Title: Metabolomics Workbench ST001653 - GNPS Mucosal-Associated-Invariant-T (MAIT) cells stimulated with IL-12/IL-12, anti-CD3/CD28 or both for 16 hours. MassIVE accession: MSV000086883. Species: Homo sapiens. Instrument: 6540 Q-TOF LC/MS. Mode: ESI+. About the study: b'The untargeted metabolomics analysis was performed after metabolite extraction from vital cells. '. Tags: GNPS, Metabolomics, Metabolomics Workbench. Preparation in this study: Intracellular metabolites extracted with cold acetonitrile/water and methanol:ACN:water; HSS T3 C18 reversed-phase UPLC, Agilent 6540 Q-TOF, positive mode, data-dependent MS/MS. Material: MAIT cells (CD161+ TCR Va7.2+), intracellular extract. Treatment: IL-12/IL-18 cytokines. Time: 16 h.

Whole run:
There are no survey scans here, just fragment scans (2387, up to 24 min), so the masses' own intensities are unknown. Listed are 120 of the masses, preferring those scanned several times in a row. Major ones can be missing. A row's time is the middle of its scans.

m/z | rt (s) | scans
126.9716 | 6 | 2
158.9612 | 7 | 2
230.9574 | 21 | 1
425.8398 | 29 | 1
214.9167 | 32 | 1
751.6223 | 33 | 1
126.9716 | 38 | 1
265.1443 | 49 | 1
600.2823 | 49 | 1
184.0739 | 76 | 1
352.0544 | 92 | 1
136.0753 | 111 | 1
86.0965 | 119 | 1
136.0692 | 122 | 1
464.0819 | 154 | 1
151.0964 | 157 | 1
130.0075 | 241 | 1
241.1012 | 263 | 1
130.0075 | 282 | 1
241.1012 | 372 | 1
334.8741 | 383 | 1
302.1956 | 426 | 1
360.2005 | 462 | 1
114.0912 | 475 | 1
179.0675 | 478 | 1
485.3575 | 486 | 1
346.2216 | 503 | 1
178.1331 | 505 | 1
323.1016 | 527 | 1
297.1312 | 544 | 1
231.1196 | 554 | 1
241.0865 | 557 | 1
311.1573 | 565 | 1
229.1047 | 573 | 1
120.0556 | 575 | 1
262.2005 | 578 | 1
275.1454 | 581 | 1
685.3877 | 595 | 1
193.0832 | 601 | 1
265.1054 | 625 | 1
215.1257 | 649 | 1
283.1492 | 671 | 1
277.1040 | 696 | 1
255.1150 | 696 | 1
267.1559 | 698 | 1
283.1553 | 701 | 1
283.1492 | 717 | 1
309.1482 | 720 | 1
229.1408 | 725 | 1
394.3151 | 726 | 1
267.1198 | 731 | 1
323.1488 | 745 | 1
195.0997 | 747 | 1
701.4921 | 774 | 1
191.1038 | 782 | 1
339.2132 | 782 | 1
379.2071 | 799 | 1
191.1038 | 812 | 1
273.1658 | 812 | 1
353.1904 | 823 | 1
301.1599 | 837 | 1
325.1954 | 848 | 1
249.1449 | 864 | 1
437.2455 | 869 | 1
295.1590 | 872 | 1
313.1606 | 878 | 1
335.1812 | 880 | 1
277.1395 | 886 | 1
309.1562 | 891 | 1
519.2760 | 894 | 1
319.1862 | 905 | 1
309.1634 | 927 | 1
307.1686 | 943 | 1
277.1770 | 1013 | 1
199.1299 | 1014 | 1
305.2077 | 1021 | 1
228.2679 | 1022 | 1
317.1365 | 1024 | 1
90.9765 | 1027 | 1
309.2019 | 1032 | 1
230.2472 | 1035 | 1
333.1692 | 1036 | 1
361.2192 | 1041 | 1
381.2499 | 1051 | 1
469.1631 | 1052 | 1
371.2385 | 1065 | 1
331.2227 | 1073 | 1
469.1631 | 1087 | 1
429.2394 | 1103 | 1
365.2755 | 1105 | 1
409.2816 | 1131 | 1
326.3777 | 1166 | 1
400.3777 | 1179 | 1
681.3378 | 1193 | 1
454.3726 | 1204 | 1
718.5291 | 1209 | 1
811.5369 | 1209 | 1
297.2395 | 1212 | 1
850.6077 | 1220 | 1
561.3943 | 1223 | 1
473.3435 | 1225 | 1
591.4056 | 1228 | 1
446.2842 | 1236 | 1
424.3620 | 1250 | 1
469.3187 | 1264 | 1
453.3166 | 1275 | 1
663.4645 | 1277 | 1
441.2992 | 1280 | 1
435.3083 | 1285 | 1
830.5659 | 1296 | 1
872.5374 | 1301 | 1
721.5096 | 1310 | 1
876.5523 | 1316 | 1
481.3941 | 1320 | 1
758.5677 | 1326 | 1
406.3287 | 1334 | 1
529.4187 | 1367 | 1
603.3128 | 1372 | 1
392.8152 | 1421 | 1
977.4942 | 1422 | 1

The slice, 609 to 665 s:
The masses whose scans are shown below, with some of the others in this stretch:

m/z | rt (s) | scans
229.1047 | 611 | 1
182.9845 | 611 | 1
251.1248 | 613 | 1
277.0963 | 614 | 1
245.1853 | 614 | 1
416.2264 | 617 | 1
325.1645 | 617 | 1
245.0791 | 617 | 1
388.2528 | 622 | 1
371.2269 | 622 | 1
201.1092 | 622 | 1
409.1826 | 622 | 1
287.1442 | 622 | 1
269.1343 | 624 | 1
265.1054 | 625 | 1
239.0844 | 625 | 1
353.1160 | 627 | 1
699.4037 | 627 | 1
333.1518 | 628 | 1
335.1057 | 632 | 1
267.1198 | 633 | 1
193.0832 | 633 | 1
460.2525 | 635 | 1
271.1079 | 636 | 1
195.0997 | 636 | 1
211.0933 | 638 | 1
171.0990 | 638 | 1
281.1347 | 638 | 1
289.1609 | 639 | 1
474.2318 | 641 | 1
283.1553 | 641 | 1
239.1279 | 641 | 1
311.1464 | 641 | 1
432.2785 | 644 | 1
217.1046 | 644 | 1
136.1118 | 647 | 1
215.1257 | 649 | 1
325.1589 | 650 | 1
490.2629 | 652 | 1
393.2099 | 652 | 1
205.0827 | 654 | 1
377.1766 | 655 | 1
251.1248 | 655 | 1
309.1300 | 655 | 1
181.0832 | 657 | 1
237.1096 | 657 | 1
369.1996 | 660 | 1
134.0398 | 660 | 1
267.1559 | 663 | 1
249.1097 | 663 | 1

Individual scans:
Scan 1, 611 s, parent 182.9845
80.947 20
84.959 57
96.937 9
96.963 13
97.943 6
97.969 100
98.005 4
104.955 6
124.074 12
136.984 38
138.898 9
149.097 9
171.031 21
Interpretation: Likely inorganic or metal-containing ion.

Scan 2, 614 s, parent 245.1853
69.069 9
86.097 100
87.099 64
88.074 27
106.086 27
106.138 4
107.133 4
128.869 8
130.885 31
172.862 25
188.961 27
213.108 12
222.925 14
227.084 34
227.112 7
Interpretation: C12H25N2O3+; most likely C12H24N2O3 as [M+H]+. No structure assigned. Much of the strong signal is not assigned to this ion.

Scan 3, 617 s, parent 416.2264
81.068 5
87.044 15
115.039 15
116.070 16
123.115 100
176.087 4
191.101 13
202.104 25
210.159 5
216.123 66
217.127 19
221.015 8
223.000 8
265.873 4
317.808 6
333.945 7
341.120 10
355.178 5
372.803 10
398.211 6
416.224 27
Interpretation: Composition C20H34NO8+; not identified further. This scan alone may not settle the call.

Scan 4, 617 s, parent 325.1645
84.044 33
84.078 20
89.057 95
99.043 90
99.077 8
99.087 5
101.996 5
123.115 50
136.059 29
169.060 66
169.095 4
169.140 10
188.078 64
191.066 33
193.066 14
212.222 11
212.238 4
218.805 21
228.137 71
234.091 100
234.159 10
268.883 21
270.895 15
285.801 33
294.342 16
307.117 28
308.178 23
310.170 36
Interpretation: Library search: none. No formula scored well.

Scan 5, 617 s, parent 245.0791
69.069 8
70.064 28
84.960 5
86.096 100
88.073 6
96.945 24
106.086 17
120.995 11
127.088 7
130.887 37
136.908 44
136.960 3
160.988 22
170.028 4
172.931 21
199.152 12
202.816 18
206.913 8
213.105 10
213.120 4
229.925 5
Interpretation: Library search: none. No formula scored well.

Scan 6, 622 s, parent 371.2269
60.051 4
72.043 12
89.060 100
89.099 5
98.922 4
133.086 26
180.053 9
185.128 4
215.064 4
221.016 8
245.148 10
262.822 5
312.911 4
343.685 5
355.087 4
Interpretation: [M+H]+ of C16H34O9, probably Octaethylene glycol, OCCOCCOCCOCCOCCOCCOCCOCCO. This scan alone may not settle the call.
Candidates for C16H34O9 [M+H]+, with the chance of each:
- 0.75 Octaethylene glycol, OCCOCCOCCOCCOCCOCCOCCOCCO
- 0.25 not listed
Peaks:
- 133.086 C6H13O3+ (*CCOCCOCCO)
- 89.060 C4H9O2+ (*CCOCCO)

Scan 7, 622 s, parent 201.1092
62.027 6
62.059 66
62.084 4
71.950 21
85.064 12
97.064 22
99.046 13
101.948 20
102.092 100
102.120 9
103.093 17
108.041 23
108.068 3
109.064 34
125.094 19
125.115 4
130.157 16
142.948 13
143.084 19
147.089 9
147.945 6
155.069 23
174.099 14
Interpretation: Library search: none. No formula scored well. Losses from the precursor: HCN to 174.099.

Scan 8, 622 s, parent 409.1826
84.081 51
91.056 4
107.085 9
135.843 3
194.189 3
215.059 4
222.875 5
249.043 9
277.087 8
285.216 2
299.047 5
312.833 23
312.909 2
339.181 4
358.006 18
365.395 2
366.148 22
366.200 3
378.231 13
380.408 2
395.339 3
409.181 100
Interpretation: Elutes with scan 6, and together they fit one molecule, C16H34O9, as [M+H]+ there and [M+K]+ here. Going by this scan only: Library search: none. No formula scored well.

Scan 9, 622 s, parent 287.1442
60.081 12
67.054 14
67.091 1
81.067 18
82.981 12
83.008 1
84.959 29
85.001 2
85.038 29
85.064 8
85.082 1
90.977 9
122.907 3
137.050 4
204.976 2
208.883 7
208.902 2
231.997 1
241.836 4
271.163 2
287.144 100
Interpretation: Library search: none. No formula scored well.

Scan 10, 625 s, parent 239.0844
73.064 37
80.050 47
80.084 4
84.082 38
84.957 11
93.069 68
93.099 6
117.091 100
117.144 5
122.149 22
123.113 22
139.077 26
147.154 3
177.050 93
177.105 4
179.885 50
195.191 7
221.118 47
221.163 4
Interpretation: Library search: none. No formula scored well.

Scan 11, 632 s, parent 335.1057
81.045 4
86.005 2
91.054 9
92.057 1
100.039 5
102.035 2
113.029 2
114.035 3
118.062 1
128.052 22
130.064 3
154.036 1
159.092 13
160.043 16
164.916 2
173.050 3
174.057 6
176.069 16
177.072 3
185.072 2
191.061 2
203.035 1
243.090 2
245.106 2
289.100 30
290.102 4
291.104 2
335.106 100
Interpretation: Tentative: Penicillin G (C16H18N2O4S, [M+H]+), c1ccc(CC(=O)NC2C(=O)N3C2SC(C)(C)C3C(=O)O)cc1, or a close isomer.
Peaks:
- 335.106 C16H19N2O4S+ precursor
- 289.100 C15H17N2O2S+ loss of CH2O2
- 176.069 C10H10NO2+ loss of C6H9NO2S
- 160.043 C6H10NO2S+ loss of C10H9NO2
- 159.092 C10H11N2+ loss of C6H8O4S
- 128.052 C6H10NS+
- 100.039 C4H6NO2+

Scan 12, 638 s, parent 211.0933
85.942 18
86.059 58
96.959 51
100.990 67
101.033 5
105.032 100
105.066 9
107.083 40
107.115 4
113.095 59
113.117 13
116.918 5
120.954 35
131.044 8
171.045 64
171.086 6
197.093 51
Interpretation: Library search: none. No formula scored well. Losses from the precursor: H3PO4 to 113.117.

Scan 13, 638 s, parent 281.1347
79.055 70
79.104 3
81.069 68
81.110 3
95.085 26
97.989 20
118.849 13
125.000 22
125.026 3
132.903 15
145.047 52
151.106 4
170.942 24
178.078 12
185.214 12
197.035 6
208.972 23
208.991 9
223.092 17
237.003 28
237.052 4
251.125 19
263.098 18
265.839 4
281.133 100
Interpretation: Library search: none. No formula scored well. Losses from the precursor: CH2O to 251.125.

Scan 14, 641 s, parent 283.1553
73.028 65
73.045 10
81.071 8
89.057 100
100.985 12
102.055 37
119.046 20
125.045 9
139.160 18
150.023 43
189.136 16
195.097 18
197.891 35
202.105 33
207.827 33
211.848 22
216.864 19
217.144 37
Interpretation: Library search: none. No formula scored well.

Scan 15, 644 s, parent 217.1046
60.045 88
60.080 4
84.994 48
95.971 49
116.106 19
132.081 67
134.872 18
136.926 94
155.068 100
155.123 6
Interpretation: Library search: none. No formula scored well.

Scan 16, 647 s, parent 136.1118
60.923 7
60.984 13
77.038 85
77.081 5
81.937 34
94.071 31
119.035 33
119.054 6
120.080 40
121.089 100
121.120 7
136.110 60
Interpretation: Composition C9H14N+; not identified further.
Peaks:
- 136.110 C9H14N+ precursor
- 121.089 C8H11N+•
- 120.080 C8H10N+ loss of CH4
- 77.038 C6H5+ loss of C3H9N

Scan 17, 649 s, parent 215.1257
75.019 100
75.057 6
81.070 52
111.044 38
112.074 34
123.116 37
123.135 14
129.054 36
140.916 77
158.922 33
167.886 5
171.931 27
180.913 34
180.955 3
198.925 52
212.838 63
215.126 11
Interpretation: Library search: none. No formula scored well.

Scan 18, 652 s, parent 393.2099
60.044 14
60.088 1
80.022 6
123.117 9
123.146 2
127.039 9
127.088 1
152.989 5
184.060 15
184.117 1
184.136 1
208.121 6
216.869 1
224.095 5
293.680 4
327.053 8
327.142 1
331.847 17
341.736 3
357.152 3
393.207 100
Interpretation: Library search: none. No formula scored well.

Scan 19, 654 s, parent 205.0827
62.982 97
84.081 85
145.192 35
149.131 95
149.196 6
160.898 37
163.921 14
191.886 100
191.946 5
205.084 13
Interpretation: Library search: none. No formula scored well.

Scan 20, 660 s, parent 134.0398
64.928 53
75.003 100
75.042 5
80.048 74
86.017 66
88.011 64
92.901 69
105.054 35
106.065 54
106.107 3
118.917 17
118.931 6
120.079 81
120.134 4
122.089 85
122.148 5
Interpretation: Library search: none. No formula scored well.

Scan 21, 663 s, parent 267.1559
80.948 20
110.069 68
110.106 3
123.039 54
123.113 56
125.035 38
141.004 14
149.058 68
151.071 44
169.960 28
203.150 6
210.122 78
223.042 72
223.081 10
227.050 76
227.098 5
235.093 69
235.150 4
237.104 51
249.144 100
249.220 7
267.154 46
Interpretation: Best ion formula, uncertain: C13H24NaO4+. This scan alone may not settle the call.

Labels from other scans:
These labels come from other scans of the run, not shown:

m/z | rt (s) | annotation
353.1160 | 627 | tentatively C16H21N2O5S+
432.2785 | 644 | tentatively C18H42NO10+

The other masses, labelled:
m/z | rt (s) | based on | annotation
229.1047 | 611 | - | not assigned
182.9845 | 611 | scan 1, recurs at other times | probably an inorganic or metal-containing ion (perhaps background, or a peak's tail)
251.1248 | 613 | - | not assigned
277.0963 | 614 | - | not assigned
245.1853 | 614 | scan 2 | probably C12H24N2O3 [M+H]+ (the spectrum may be mixed)
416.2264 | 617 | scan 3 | probably C20H34NO8+
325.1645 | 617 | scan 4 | not assigned
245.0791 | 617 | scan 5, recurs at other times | not assigned (perhaps background, or a peak's tail)
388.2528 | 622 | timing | probably [M+NH4]+ of the molecule that gives 371.2269 (likely Octaethylene glycol), usually a lab contaminant
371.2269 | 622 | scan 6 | likely Octaethylene glycol, C16H34O9 [M+H]+, usually a lab contaminant
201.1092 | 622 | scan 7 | not assigned
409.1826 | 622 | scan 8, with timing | probably [M+K]+ of the molecule that gives 371.2269 (likely Octaethylene glycol), usually a lab contaminant
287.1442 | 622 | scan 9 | not assigned
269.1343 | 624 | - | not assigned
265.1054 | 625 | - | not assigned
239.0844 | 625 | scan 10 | not assigned
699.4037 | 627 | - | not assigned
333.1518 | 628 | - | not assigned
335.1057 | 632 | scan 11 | tentatively Penicillin G or an isomer, C16H18N2O4S [M+H]+
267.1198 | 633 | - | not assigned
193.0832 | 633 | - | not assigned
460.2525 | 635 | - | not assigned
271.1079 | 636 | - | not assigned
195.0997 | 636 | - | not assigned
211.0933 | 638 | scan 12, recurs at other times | not assigned (perhaps background, or a peak's tail)
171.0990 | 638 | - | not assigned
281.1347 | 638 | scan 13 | not assigned
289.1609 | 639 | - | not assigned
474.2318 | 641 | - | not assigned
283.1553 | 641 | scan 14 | not assigned
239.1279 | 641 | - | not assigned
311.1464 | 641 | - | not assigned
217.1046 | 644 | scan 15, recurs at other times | not assigned (perhaps background, or a peak's tail)
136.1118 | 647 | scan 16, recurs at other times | C9H14N+ (perhaps background, or a peak's tail)
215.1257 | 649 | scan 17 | not assigned
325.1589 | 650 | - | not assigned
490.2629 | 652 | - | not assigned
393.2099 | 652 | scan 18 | not assigned
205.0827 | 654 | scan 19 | not assigned
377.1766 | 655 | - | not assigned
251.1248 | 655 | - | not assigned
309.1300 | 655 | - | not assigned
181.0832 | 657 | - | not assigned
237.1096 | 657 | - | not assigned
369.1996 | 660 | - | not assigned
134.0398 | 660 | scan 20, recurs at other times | not assigned (perhaps background, or a peak's tail)
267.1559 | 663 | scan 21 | tentatively C13H24NaO4+
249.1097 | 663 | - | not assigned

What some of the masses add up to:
- At 622 s, 3 masses probably come from one molecule, likely Octaethylene glycol (C16H34O9), usually a lab contaminant: 371.2269 [M+H]+, 388.2528 [M+NH4]+ and 409.1826 [M+K]+.